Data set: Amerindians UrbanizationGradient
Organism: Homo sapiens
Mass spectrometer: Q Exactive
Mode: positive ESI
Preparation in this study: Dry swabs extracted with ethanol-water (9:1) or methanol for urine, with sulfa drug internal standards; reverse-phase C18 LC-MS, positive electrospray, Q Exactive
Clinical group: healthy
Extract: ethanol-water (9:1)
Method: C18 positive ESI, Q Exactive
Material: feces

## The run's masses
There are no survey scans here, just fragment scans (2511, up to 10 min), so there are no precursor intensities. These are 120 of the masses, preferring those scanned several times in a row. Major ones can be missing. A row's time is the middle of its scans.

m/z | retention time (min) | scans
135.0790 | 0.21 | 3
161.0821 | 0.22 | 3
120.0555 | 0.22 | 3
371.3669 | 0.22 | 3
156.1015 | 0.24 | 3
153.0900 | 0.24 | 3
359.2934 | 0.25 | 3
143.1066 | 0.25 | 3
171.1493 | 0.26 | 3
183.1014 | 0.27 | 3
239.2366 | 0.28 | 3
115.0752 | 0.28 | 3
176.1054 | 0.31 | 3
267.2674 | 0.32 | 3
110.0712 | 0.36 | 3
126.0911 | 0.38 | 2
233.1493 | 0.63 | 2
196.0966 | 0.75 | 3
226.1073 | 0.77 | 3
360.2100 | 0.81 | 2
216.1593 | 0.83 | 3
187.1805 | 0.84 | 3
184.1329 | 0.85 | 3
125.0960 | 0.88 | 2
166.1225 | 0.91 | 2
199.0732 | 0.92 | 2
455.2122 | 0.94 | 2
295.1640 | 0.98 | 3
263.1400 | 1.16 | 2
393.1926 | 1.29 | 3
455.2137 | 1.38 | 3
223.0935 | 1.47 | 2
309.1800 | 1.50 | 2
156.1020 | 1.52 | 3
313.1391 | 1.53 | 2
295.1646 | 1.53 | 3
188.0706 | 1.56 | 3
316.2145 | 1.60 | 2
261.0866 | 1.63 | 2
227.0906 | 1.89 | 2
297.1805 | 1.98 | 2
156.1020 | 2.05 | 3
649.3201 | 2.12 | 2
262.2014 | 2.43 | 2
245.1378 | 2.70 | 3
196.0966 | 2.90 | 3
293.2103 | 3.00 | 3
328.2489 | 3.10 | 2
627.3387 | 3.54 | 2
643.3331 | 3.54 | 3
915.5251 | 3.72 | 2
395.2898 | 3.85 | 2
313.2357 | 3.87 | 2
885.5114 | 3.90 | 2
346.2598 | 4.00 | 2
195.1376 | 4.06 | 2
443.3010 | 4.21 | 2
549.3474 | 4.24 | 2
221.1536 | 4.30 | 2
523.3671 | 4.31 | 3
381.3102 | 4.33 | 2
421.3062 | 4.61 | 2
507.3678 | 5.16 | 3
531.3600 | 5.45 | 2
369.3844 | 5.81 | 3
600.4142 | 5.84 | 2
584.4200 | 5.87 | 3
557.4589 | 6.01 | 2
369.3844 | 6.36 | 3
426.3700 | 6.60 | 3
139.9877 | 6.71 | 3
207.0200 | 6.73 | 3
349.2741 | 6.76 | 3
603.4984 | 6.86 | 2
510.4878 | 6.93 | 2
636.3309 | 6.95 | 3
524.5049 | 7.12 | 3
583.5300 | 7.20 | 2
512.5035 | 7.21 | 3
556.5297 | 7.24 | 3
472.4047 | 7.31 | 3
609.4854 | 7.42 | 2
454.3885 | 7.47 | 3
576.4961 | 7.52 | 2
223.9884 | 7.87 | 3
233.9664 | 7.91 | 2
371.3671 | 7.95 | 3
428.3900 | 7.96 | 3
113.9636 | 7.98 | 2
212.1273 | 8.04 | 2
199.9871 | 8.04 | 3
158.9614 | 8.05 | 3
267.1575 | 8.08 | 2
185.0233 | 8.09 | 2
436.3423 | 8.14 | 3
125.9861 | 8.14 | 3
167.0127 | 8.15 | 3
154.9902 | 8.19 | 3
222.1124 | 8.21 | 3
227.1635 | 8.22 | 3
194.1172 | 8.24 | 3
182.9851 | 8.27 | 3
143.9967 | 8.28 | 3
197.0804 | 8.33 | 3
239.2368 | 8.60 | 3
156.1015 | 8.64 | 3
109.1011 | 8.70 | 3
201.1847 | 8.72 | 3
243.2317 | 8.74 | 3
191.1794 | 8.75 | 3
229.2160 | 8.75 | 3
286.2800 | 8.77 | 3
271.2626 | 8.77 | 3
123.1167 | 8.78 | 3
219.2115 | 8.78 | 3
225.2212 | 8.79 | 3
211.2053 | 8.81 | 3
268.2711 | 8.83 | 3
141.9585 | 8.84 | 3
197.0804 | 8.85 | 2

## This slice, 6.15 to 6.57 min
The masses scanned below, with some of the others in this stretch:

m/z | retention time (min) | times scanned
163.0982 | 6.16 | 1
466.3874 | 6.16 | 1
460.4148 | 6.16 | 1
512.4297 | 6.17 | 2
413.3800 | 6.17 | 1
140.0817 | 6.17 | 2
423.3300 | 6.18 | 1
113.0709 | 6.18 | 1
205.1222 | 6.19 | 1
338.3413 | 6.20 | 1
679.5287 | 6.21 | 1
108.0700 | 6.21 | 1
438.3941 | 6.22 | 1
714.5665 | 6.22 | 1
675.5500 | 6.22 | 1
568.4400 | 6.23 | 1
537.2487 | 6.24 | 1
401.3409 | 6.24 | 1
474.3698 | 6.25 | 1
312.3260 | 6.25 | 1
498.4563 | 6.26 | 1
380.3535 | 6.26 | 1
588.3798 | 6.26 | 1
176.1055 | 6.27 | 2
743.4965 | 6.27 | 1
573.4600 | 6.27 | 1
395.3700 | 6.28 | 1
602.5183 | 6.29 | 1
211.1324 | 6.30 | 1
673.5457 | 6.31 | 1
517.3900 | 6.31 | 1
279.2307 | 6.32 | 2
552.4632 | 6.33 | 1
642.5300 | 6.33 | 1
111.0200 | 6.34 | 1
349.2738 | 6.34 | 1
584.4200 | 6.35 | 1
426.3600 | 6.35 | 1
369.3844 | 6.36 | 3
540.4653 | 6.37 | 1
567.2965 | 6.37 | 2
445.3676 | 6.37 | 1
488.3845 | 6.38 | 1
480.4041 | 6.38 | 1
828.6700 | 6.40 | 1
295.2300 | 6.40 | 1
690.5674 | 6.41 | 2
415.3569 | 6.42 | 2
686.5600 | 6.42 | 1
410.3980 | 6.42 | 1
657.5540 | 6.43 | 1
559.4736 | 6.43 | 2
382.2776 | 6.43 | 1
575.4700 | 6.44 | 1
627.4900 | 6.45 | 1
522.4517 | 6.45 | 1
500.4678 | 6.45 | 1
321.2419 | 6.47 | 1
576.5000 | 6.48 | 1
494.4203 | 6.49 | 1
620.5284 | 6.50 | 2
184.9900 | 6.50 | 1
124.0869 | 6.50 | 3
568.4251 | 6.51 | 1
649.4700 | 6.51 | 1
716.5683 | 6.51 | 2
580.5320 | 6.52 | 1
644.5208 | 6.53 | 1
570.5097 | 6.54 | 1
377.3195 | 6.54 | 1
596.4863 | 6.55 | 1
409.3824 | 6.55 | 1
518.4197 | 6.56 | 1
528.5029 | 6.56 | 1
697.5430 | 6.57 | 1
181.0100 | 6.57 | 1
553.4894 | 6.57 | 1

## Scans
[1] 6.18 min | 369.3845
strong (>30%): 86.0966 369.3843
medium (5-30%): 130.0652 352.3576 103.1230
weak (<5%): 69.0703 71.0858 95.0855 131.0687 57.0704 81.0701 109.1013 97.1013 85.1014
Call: Likely formula C23H48N2O ([M+H]+, ion C23H49N2O+). (p = 0.98). Likely class: Fatty Acyls.
Fragment ions: m/z 69.0703 C5H9+; m/z 86.0966 C5H12N+; m/z 103.1230 C5H15N2+; m/z 352.3576 C23H46NO+ loss of NH3; m/z 369.3843 precursor
Possible structures for C23H48N2O [M+H]+ (probability): N-(5-aminopentyl)octadecanamide, CCCCCCCCCCCCCCCCCC(=O)NCCCCCN (in silico): 0.12; something else: 0.88

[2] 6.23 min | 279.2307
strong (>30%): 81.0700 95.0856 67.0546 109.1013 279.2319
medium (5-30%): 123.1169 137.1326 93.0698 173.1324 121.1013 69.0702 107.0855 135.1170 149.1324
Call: Composition C18H31O2+; not identified further. (p = 1.00). Likely class: Fatty Acyls.
Fragment ions: m/z 67.0546 C5H7+; m/z 69.0702 C5H9+; m/z 81.0700 C6H9+; m/z 93.0698 C7H9+; m/z 95.0856 C7H11+; m/z 107.0855 C8H11+; m/z 109.1013 C8H13+; m/z 123.1169 C9H15+; m/z 137.1326 C10H17+; m/z 149.1324 C11H17+; m/z 279.2319 precursor

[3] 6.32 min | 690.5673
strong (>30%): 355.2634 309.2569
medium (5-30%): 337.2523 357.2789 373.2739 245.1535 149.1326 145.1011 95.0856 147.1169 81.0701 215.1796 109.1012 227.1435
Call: Likely formula C42H72O6 ([M+NH4]+, ion C42H76NO6+). (p = 0.80). Likely class: Steroids and steroid derivatives.
Fragment ions: m/z 81.0701 C6H9+; m/z 95.0856 C7H11+; m/z 109.1012 C8H13+; m/z 145.1011 C11H13+; m/z 147.1169 C11H15+; m/z 149.1326 C11H17+; m/z 215.1796 C16H23+; m/z 227.1435 C16H19O+; m/z 245.1535 C16H21O2+; m/z 309.2569 C23H33+; m/z 337.2523 C24H33O+; m/z 355.2634 C24H35O2+; m/z 357.2789 C24H37O2+; m/z 373.2739 C24H37O3+
Possible structures for C42H72O6 [M+NH4]+ (probability): CCCCCCCCC=CCCCCCCCC(=O)OC1CCC2(C)C(C1)CC(O)C1C2CC(O)C2(C)C(C(C)CCC(=O)O)CCC12: 0.12; CCCCCCC(O)CCCCCCCCCCC(=O)OC1CCC2(C)C(CCC3C2CC(=O)C2(C)C(C(C)CCC(=O)O)CCC32)C1 (in silico): 0.05; something else: 0.83

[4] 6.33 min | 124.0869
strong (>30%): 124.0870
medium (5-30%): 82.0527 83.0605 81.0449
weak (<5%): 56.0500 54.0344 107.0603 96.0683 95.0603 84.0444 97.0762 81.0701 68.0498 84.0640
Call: Composition C6H10N3+; not identified further. (p = 1.00).
Fragment ions: m/z 54.0344 C3H4N+ loss of C3H6N2; m/z 56.0500 C3H6N+ loss of C3H4N2; m/z 68.0498 C4H6N+ loss of C2H4N2; m/z 81.0449 C4H5N2+ loss of C2H5N; m/z 83.0605 C4H7N2+ loss of C2H3N; m/z 95.0603 C5H7N2+ loss of CH3N; m/z 97.0762 C5H9N2+ loss of HCN; m/z 107.0603 C6H7N2+ loss of NH3; m/z 124.0870 precursor

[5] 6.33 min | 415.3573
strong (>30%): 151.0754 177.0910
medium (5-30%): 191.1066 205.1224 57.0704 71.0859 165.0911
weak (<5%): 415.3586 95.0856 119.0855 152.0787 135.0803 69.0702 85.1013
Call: Composition C28H47O2+; not identified further. (p = 0.99).
Fragment ions: m/z 57.0704 C4H9+; m/z 71.0859 C5H11+; m/z 151.0754 C9H11O2+; m/z 165.0911 C10H13O2+; m/z 177.0910 C11H13O2+; m/z 191.1066 C12H15O2+; m/z 205.1224 C13H17O2+; m/z 415.3586 precursor
Possible structures for C28H46O2 [M+H]+ (probability): CC(C)=CCCC(C)CCCC(C)CCCC1(C)CCc2cc(O)c(C)c(C)c2O1: 0.15; CC(C)=CCCC(C)CCCC(C)CCCC1(C)CCc2c(C)c(O)cc(C)c2O1: 0.07; something else: 0.78

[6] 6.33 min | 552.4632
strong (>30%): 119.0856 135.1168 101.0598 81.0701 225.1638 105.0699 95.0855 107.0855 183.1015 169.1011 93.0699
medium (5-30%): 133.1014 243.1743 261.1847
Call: Ranked ion formulas (unconfirmed): C33H62NO5+ 0.60. If C33H62NO5+: peaks explained: 261.1847 C17H25O2+, 243.1743 C17H23O+, 225.1638 C17H21+, 183.1015 C10H15O3+, 169.1011 C13H13+, 133.1014 C10H13+, 119.0856 C9H11+, 107.0855 C8H11+, 105.0699 C8H9+, 101.0598 C5H9O2+, 95.0855 C7H11+, 93.0699 C7H9+, 81.0701 C6H9+.

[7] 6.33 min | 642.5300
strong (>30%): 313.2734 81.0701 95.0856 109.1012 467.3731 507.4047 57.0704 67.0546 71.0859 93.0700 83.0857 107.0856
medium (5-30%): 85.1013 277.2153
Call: Best ion formula, uncertain: C37H72NO7+. (p = 0.69).
Fragment ions: m/z 57.0704 C4H9+; m/z 67.0546 C5H7+; m/z 71.0859 C5H11+; m/z 81.0701 C6H9+; m/z 83.0857 C6H11+; m/z 85.1013 C6H13+; m/z 93.0700 C7H9+; m/z 95.0856 C7H11+; m/z 107.0856 C8H11+; m/z 109.1012 C8H13+; m/z 277.2153 C18H29O2+; m/z 313.2734 C19H37O3+; m/z 467.3731 C28H51O5+

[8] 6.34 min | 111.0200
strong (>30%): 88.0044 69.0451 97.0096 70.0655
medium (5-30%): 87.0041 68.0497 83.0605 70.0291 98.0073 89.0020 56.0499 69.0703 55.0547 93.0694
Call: Not annotated.

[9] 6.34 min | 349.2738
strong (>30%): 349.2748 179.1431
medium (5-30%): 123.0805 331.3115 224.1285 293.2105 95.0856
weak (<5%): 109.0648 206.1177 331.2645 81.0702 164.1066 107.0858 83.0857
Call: Tentatively 12,15-Epoxy-13,14-dimethyleicosa-10,12,14-trienoic acid, CCCCCc1oc(C=CCCCCCCCCC(=O)O)c(C)c1C or a related isomer (C22H36O3, [M+H]+). (p = 0.51).
Fragment ions: m/z 81.0702 C6H9+; m/z 83.0857 C6H11+; m/z 95.0856 C7H11+; m/z 107.0858 C8H11+; m/z 109.0648 C7H9O+; m/z 123.0805 C8H11O+; m/z 179.1431 C12H19O+; m/z 293.2105 C18H29O3+ loss of C4H8; m/z 331.2645 C22H35O2+ loss of H2O; m/z 349.2748 precursor
Possible structures for C22H36O3 [M+H]+ (probability): 12,15-Epoxy-13,14-dimethyleicosa-10,12,14-trienoic acid, CCCCCc1oc(C=CCCCCCCCCC(=O)O)c(C)c1C: 0.27; something else: 0.73

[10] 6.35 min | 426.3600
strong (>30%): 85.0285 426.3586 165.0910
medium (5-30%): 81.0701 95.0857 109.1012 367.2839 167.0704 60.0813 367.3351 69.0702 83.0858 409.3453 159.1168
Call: Ranked ion formulas (unconfirmed): C25H48NO4+ 0.28. Small ions: 159.1168 C12H15+, 109.1012 C8H13+, 95.0857 C7H11+, 85.0285 C4H5O2+, 83.0858 C6H11+, 81.0701 C6H9+, 69.0702 C5H9+, 60.0813 C3H10N+.

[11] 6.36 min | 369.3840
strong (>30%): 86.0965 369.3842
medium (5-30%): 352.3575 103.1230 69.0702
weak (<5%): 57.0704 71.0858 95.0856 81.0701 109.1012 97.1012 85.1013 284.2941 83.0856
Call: Likely formula C23H48N2O ([M+H]+, ion C23H49N2O+). (p = 0.99). Likely class: Fatty Acyls.
Fragment ions: m/z 69.0702 C5H9+; m/z 86.0965 C5H12N+; m/z 103.1230 C5H15N2+; m/z 352.3575 C23H46NO+ loss of NH3; m/z 369.3842 precursor
Possible structures for C23H48N2O [M+H]+ (probability): N-(5-aminopentyl)octadecanamide, CCCCCCCCCCCCCCCCCC(=O)NCCCCCN (in silico): 0.12; something else: 0.88

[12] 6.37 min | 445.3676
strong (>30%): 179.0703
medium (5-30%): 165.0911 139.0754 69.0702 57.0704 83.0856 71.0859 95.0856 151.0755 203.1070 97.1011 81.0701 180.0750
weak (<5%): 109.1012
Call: Composition C29H49O3+; not identified further. (p = 1.00). Likely class: Prenol lipids.
Fragment ions: m/z 57.0704 C4H9+; m/z 69.0702 C5H9+; m/z 71.0859 C5H11+; m/z 81.0701 C6H9+; m/z 83.0856 C6H11+; m/z 95.0856 C7H11+; m/z 97.1011 C7H13+; m/z 109.1012 C8H13+; m/z 139.0754 C8H11O2+; m/z 151.0755 C9H11O2+; m/z 165.0911 C10H13O2+; m/z 179.0703 C10H11O3+; m/z 203.1070 C13H15O2+

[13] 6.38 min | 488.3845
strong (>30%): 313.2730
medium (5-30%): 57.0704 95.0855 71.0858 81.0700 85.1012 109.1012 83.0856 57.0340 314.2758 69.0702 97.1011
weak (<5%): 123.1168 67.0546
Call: Ranked ion formulas (unconfirmed): C27H55NO4P+ 0.19; C29H50N3O3+ 0.17. Small ions: 109.1012 C8H13+, 97.1011 C7H13+, 95.0855 C7H11+, 85.1012 C6H13+, 83.0856 C6H11+, 81.0700 C6H9+, 71.0858 C5H11+, 69.0702 C5H9+, 57.0704 C4H9+, 57.0340 C3H5O+.

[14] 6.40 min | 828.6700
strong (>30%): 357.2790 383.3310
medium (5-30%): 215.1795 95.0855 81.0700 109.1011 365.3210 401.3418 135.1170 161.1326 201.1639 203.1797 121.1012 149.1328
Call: Small ions: 161.1326 C12H17+, 149.1328 C11H17+, 109.1011 C8H13+, 95.0855 C7H11+, 81.0700 C6H9+.

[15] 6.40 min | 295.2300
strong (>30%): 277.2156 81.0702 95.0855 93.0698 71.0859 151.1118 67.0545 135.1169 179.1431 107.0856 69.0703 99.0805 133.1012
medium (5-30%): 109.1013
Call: Small ions: 95.0855 C7H11+, 93.0698 C7H9+, 81.0702 C6H9+, 71.0859 C5H11+, 69.0703 C5H9+, 67.0545 C5H7+.

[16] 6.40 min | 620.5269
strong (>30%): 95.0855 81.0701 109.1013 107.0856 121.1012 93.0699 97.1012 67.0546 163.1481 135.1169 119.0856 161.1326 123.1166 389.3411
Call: Best ion formula, uncertain: C38H70NO5+. (p = 0.53).
Fragment ions: m/z 67.0546 C5H7+; m/z 81.0701 C6H9+; m/z 93.0699 C7H9+; m/z 95.0855 C7H11+; m/z 97.1012 C7H13+; m/z 107.0856 C8H11+; m/z 109.1013 C8H13+; m/z 119.0856 C9H11+; m/z 123.1166 C9H15+; m/z 161.1326 C12H17+; m/z 163.1481 C12H19+; m/z 389.3411 C26H45O2+

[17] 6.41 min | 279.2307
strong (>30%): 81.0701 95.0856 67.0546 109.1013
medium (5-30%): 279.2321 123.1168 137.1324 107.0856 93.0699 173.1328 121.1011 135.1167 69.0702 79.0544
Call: Composition C18H31O2+; not identified further. (p = 1.00). Likely class: Fatty Acyls.
Fragment ions: m/z 67.0546 C5H7+; m/z 69.0702 C5H9+; m/z 79.0544 C6H7+; m/z 81.0701 C6H9+; m/z 93.0699 C7H9+; m/z 95.0856 C7H11+; m/z 107.0856 C8H11+; m/z 109.1013 C8H13+; m/z 123.1168 C9H15+; m/z 137.1324 C10H17+; m/z 279.2321 precursor

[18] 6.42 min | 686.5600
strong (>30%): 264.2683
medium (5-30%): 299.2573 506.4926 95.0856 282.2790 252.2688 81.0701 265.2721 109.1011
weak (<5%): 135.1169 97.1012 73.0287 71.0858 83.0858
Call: Likely formula C39H75NO8 ([M+H]+, ion C39H76NO8+). (p = 0.92). Likely class: Sphingolipids.
Fragment ions: m/z 81.0701 C6H9+; m/z 95.0856 C7H11+; m/z 97.1012 C7H13+; m/z 109.1011 C8H13+; m/z 252.2688 C17H34N+; m/z 264.2683 C18H34N+; m/z 282.2790 C18H36NO+; m/z 299.2573 C18H35O3+; m/z 506.4926 C33H64NO2+

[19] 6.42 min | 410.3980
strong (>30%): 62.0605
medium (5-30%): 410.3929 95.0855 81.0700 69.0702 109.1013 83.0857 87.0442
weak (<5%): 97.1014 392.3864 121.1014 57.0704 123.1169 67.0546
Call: Fragments are those of a N-acylethanolamine. Mass fits NAE 24:1, C26H51NO2, as [M+H]+.
Fragment ions: m/z 57.0704 C4H9+; m/z 62.0605 C2H8NO+; m/z 69.0702 C5H9+; m/z 81.0700 C6H9+; m/z 83.0857 C6H11+; m/z 87.0442 C4H7O2+; m/z 95.0855 C7H11+; m/z 97.1014 C7H13+; m/z 109.1013 C8H13+; m/z 392.3864 C26H50NO+ loss of H2O

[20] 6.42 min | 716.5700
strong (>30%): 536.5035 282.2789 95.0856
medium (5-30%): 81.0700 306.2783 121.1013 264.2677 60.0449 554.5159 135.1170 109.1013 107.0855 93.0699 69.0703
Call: [M+H-H2O]+ of HexCer 34:0;O4, C40H79NO10. (p = 0.94).
Fragment ions: m/z 60.0449 C2H6NO+; m/z 69.0703 C5H9+; m/z 81.0700 C6H9+; m/z 93.0699 C7H9+; m/z 95.0856 C7H11+; m/z 107.0855 C8H11+; m/z 109.1013 C8H13+; m/z 264.2677 C18H34N+; m/z 282.2789 C18H36NO+; m/z 306.2783 C20H36NO+; m/z 536.5035 C34H66NO3+; m/z 554.5159 C34H68NO4+

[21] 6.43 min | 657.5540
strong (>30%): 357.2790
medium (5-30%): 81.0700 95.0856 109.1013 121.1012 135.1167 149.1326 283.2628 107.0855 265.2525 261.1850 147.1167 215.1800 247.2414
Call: Small ions: 149.1326 C11H17+, 147.1167 C11H15+, 109.1013 C8H13+, 107.0855 C8H11+, 95.0856 C7H11+, 81.0700 C6H9+.

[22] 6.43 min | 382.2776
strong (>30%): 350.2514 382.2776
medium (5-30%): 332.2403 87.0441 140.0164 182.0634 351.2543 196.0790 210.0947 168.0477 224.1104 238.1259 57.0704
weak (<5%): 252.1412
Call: Ranked ion formulas (unconfirmed): C22H40NO2S+ 0.68. If right, neutral C22H39NO2S, [M+H]+. If C22H40NO2S+: assigned ions: 350.2514 C21H36NOS+, 332.2403 C21H34NS+, 252.1412 C14H22NOS+, 238.1259 C13H20NOS+, 224.1104 C12H18NOS+, 210.0947 C11H16NOS+, 196.0790 C10H14NOS+, 182.0634 C9H12NOS+, 168.0477 C8H10NOS+, 140.0164 C6H6NOS+, 87.0441 C4H7O2+, 57.0704 C4H9+. Precursor loses CH4O to 350.2514.

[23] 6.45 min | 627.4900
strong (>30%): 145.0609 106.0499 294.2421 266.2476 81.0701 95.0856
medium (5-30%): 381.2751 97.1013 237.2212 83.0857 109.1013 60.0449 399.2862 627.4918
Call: Likely formula C35H66N2O7 ([M+H]+, ion C35H67N2O7+). (p = 0.97). Likely class: Carboxylic acids and derivatives.
Fragment ions: m/z 60.0449 C2H6NO+; m/z 81.0701 C6H9+; m/z 83.0857 C6H11+; m/z 95.0856 C7H11+; m/z 97.1013 C7H13+; m/z 106.0499 C3H8NO3+; m/z 109.1013 C8H13+; m/z 145.0609 C5H9N2O3+; m/z 237.2212 C16H29O+; m/z 266.2476 C17H32NO+; m/z 294.2421 C18H32NO2+; m/z 381.2751 C21H37N2O4+; m/z 399.2862 C21H39N2O5+; m/z 627.4918 precursor
Possible structures for C35H66N2O7 [M+H]+ (probability): NAGlySer 14:0/16:0, CCCCCCCCCCCCCC(=O)OC(CCCCCCCC)CCCCCCC(=O)NCC(=O)NC(CO)C(=O)O: 0.09; CC(C)CCCCCCCCCCC(=O)OC(CCCCCCCCCCC(C)C)CC(=O)NCC(=O)NC(CO)C(=O)O (in silico): 0.05; CCCCCCCCCCCCCC(=O)OC(CCCCCCCCCCCCC)CC(=O)NCC(=O)NC(CO)C(=O)O (in silico): 0.03; something else: 0.83

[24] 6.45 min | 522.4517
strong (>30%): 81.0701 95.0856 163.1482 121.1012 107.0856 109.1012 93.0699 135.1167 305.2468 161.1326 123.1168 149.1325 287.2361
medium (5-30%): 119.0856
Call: A weak lead: Cer 30:0;O3, C30H61NO4, [M+Na]+. This ion alone may not settle the call. (p = 0.66).
Fragment ions: m/z 81.0701 C6H9+; m/z 93.0699 C7H9+; m/z 95.0856 C7H11+; m/z 107.0856 C8H11+; m/z 109.1012 C8H13+; m/z 119.0856 C9H11+; m/z 123.1168 C9H15+; m/z 149.1325 C11H17+; m/z 161.1326 C12H17+; m/z 163.1482 C12H19+; m/z 305.2468 C18H34NaO2+

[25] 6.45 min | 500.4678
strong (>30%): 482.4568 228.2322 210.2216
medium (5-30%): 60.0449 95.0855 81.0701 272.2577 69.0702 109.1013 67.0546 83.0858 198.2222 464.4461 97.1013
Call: Comes out with scan 24, and the two masses fit one molecule, C30H61NO4, as [M+Na]+ there and [M+H]+ here. Likely the lipid Cer 30:0;O3 (C30H61NO4, [M+H]+). (p = 0.75).
Fragment ions: m/z 60.0449 C2H6NO+; m/z 67.0546 C5H7+; m/z 69.0702 C5H9+; m/z 81.0701 C6H9+; m/z 83.0858 C6H11+; m/z 95.0855 C7H11+; m/z 97.1013 C7H13+; m/z 109.1013 C8H13+; m/z 198.2222 C13H28N+; m/z 210.2216 C14H28N+; m/z 228.2322 C14H30NO+; m/z 272.2577 C16H34NO2+; m/z 464.4461 C30H58NO2+ loss of 2 H2O; m/z 482.4568 C30H60NO3+ loss of H2O

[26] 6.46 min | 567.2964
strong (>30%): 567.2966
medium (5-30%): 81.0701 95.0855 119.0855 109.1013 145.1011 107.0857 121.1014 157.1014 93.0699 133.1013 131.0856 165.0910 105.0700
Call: Ranked ion formulas (unconfirmed): C33H43O8+ 0.27. Small ions: 157.1014 C12H13+, 145.1011 C11H13+, 133.1013 C10H13+, 131.0856 C10H11+, 119.0855 C9H11+, 109.1013 C8H13+, 107.0857 C8H11+, 105.0700 C8H9+, 95.0855 C7H11+, 93.0699 C7H9+, 81.0701 C6H9+.

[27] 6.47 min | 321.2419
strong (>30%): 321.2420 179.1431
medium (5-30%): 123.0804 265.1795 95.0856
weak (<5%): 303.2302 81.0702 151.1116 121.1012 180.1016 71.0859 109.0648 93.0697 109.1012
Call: A weak lead: FA 20:4;O, C20H32O3, [M+H]+. (p = 0.52).
Fragment ions: m/z 71.0859 C5H11+; m/z 81.0702 C6H9+; m/z 93.0697 C7H9+; m/z 95.0856 C7H11+; m/z 109.0648 C7H9O+; m/z 109.1012 C8H13+; m/z 123.0804 C8H11O+; m/z 151.1116 C10H15O+; m/z 179.1431 C12H19O+; m/z 265.1795 C16H25O3+ loss of C4H8; m/z 303.2302 C20H31O2+ loss of H2O; m/z 321.2420 precursor

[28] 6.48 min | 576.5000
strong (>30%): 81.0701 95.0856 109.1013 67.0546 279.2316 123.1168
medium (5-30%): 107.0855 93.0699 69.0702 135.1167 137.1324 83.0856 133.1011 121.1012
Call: Likely formula C36H62O4 ([M+NH4]+, ion C36H66NO4+). (p = 0.78).
Fragment ions: m/z 67.0546 C5H7+; m/z 69.0702 C5H9+; m/z 81.0701 C6H9+; m/z 83.0856 C6H11+; m/z 93.0699 C7H9+; m/z 95.0856 C7H11+; m/z 107.0855 C8H11+; m/z 109.1013 C8H13+; m/z 123.1168 C9H15+; m/z 133.1011 C10H13+; m/z 137.1324 C10H17+; m/z 279.2316 C18H31O2+

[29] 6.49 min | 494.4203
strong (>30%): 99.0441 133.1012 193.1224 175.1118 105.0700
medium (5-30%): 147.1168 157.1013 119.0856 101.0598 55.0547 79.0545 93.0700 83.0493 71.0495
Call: Likely formula C30H52O4 ([M+NH4]+, ion C30H56NO4+). (p = 0.81).
Fragment ions: m/z 55.0547 C4H7+; m/z 71.0495 C4H7O+; m/z 79.0545 C6H7+; m/z 83.0493 C5H7O+; m/z 93.0700 C7H9+; m/z 99.0441 C5H7O2+; m/z 101.0598 C5H9O2+; m/z 105.0700 C8H9+; m/z 119.0856 C9H11+; m/z 133.1012 C10H13+; m/z 147.1168 C11H15+; m/z 157.1013 C12H13+; m/z 175.1118 C12H15O+; m/z 193.1224 C12H17O2+

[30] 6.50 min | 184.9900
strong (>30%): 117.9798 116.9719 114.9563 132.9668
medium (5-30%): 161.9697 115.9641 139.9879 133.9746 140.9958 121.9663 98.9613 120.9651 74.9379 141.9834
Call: Reads as inorganic or metal-containing ion. (p = 0.80)

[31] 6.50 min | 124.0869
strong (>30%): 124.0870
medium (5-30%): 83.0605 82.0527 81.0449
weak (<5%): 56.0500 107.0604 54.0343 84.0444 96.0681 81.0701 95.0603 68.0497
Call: Composition C6H10N3+; not identified further. (p = 1.00).
Fragment ions: m/z 54.0343 C3H4N+ loss of C3H6N2; m/z 56.0500 C3H6N+ loss of C3H4N2; m/z 68.0497 C4H6N+ loss of C2H4N2; m/z 81.0449 C4H5N2+ loss of C2H5N; m/z 83.0605 C4H7N2+ loss of C2H3N; m/z 95.0603 C5H7N2+ loss of CH3N; m/z 107.0604 C6H7N2+ loss of NH3; m/z 124.0870 precursor

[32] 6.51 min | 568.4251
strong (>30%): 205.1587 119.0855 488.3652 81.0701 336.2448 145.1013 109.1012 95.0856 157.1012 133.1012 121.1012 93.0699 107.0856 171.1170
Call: Small ions: 171.1170 C13H15+, 157.1012 C12H13+, 145.1013 C11H13+, 133.1012 C10H13+, 119.0855 C9H11+, 109.1012 C8H13+, 107.0856 C8H11+, 95.0856 C7H11+, 93.0699 C7H9+, 81.0701 C6H9+.

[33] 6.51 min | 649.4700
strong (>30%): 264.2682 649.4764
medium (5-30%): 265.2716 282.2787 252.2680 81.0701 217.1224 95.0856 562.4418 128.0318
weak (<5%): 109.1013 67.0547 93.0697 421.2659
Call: Appears at about the same time as scan 23, and together they fit one molecule, C35H66N2O7, as [M+H]+ there and [M+Na]+ here. That would make the ion C35H66N2NaO7+.
Fragment ions: m/z 67.0547 C5H7+; m/z 81.0701 C6H9+; m/z 93.0697 C7H9+; m/z 95.0856 C7H11+; m/z 109.1013 C8H13+; m/z 128.0318 C3H7NNaO3+; m/z 217.1224 C14H17O2+; m/z 252.2680 C17H34N+; m/z 282.2787 C18H36NO+; m/z 562.4418 C32H61NNaO5+ loss of C3H5NO2; m/z 649.4764 precursor
Possible structures for C35H66N2O7 [M+Na]+ (probability): CCCCCCCCCCCCCCC(=O)OC(CCCCCCC)CCCCCCC(=O)NCC(=O)NC(CO)C(=O)O: 0.07; CC(C)CCCCCCCCCCCC(=O)OC(CCCCCCCCCC(C)C)CC(=O)NCC(=O)NC(CO)C(=O)O (in silico): 0.07; NAGlySer 14:0/16:0, CCCCCCCCCCCCCC(=O)OC(CCCCCCCC)CCCCCCC(=O)NCC(=O)NC(CO)C(=O)O: 0.03; something else: 0.83

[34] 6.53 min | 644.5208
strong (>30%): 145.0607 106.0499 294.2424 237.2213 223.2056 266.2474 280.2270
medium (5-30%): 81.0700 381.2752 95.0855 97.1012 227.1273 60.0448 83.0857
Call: Elutes with scan 23, and the two masses fit one molecule, C35H66N2O7, as [M+H]+ there and [M+NH4]+ here. Tentatively CCCCCCCCCCC(=O)OC(CCCCCCCCCC)CCCCCCCC(=O)NCC(=O)NC(CO)C(=O)O or a related isomer (C35H66N2O7, [M+NH4]+). (p = 0.52). Likely class: Carboxylic acids and derivatives.
Fragment ions: m/z 60.0448 C2H6NO+; m/z 81.0700 C6H9+; m/z 83.0857 C6H11+; m/z 95.0855 C7H11+; m/z 97.1012 C7H13+; m/z 106.0499 C3H8NO3+; m/z 145.0607 C5H9N2O3+; m/z 223.2056 C15H27O+; m/z 227.1273 C12H19O4+; m/z 237.2213 C16H29O+; m/z 266.2474 C17H32NO+; m/z 280.2270 C17H30NO2+; m/z 294.2424 C18H32NO2+

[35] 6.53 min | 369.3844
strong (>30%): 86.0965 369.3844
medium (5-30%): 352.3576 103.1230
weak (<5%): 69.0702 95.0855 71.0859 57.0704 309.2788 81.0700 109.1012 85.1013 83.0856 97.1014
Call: Likely formula C23H48N2O ([M+H]+, ion C23H49N2O+). (p = 0.96).
Fragment ions: m/z 69.0702 C5H9+; m/z 86.0965 C5H12N+; m/z 95.0855 C7H11+; m/z 103.1230 C5H15N2+; m/z 352.3576 C23H46NO+ loss of NH3; m/z 369.3844 precursor

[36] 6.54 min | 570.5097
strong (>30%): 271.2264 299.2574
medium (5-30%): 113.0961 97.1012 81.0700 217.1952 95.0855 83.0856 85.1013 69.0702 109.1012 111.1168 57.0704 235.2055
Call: Likely formula C34H64O5 ([M+NH4]+, ion C34H68NO5+). (p = 0.99). Likely class: Glycerolipids.
Fragment ions: m/z 57.0704 C4H9+; m/z 69.0702 C5H9+; m/z 81.0700 C6H9+; m/z 83.0856 C6H11+; m/z 85.1013 C6H13+; m/z 95.0855 C7H11+; m/z 97.1012 C7H13+; m/z 109.1012 C8H13+; m/z 111.1168 C8H15+; m/z 113.0961 C7H13O+; m/z 217.1952 C16H25+; m/z 235.2055 C16H27O+; m/z 271.2264 C16H31O3+; m/z 299.2574 C18H35O3+

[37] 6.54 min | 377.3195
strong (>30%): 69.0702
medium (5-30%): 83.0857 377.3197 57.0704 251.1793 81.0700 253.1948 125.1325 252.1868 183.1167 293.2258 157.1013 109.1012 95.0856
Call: Composition C28H41+; not identified further. (p = 1.00). Likely class: Steroids and steroid derivatives.
Fragment ions: m/z 57.0704 C4H9+; m/z 69.0702 C5H9+; m/z 81.0700 C6H9+; m/z 83.0857 C6H11+; m/z 95.0856 C7H11+; m/z 109.1012 C8H13+; m/z 125.1325 C9H17+; m/z 157.1013 C12H13+; m/z 183.1167 C14H15+; m/z 251.1793 C19H23+; m/z 252.1868 C19H24+•; m/z 253.1948 C19H25+; m/z 293.2258 C22H29+ loss of C6H12; m/z 377.3197 precursor

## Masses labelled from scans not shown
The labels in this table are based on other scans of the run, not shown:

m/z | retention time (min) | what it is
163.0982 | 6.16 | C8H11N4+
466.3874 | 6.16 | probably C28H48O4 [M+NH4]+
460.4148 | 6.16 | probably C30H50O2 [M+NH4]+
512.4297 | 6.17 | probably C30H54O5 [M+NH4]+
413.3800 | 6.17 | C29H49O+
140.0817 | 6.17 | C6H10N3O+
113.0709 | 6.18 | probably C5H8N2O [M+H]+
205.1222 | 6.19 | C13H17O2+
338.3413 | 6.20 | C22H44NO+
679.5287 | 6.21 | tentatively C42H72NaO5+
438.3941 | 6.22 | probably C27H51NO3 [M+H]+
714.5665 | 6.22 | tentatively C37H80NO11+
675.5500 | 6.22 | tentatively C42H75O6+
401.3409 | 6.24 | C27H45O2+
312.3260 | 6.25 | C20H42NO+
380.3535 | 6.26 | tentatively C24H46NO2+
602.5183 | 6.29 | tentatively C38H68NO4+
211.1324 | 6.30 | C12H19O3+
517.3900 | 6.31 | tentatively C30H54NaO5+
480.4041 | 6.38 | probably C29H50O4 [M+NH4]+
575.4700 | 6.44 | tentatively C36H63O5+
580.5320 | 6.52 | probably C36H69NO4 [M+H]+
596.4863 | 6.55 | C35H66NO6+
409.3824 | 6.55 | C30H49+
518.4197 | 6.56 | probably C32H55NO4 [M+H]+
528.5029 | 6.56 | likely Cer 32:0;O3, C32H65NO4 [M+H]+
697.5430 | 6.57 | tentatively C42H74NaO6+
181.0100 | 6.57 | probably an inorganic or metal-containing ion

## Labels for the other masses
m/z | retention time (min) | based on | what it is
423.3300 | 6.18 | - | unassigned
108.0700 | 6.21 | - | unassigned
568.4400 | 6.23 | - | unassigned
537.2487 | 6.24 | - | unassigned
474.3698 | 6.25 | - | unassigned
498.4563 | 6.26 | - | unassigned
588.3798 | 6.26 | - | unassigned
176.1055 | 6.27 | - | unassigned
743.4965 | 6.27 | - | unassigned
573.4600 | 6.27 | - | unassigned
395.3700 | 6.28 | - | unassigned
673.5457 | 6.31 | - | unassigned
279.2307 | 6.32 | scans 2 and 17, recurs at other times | C18H31O2+ (perhaps background, or a peak's tail)
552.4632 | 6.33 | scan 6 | unassigned
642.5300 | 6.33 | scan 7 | tentatively C37H72NO7+
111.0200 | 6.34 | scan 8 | unassigned
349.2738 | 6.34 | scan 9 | tentatively 12,15-Epoxy-13,14-dimethyleicosa-10,12,14-trienoic acid or an isomer, C22H36O3 [M+H]+
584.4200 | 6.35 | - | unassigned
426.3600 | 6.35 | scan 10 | unassigned
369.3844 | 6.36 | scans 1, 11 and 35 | probably C23H48N2O [M+H]+
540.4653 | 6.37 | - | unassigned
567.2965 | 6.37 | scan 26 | unassigned
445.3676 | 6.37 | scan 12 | C29H49O3+
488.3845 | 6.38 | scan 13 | unassigned
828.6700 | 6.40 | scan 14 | unassigned
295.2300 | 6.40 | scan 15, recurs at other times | unassigned (perhaps background, or a peak's tail)
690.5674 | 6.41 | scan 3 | probably C42H72O6 [M+NH4]+
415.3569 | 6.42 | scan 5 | C28H47O2+
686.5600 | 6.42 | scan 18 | probably C39H75NO8 [M+H]+
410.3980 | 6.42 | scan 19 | NAE 24:1, C26H51NO2 [M+H]+
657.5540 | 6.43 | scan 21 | unassigned
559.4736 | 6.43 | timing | probably [M+H]+ of the molecule that gives 576.5000 (C36H62O4)
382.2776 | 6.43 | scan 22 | unassigned
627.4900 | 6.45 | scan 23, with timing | probably [M+H]+ of the molecule that gives 644.5208 (C35H66N2O7)
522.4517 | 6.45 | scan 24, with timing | probably [M+Na]+ of the molecule that gives 500.4678 (likely Cer 30:0;O3)
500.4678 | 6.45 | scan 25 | likely Cer 30:0;O3, C30H61NO4 [M+H]+
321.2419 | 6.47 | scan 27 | tentatively FA 20:4;O, C20H32O3 [M+H]+
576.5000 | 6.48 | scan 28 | probably C36H62O4 [M+NH4]+
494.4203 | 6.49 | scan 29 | probably C30H52O4 [M+NH4]+
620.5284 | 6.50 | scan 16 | tentatively C38H70NO5+
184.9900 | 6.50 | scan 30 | probably an inorganic or metal-containing ion
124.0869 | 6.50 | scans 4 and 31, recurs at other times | C6H10N3+ (perhaps background, or a peak's tail)
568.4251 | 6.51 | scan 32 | unassigned
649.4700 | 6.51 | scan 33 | tentatively C35H66N2NaO7+
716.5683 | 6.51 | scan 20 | HexCer 34:0;O4, C40H79NO10 [M+H-H2O]+
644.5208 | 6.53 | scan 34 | tentatively CCCCCCCCCCC(=O)OC(CCCCCCCCCC)CCCCCCCC(=O)NCC(=O)NC(CO)C(=O)O or an isomer, C35H66N2O7 [M+NH4]+
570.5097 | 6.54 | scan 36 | probably C34H64O5 [M+NH4]+
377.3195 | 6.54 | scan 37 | C28H41+
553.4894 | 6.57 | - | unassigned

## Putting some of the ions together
- At 6.45 min, 2 masses probably come from one molecule, likely Cer 30:0;O3 (C30H61NO4): 500.4678 [M+H]+ and 522.4517 [M+Na]+.
- At 6.48 min, 2 masses probably come from one molecule, C36H62O4: 576.5000 [M+NH4]+ and 559.4736 [M+H]+.
- At 6.53 min, 2 masses probably come from one molecule, tentatively CCCCCCCCCCC(=O)OC(CCCCCCCCCC)CCCCCCCC(=O)NCC(=O)NC(CO)C(=O)O or an isomer (C35H66N2O7): 644.5208 [M+NH4]+ and 627.4900 [M+H]+.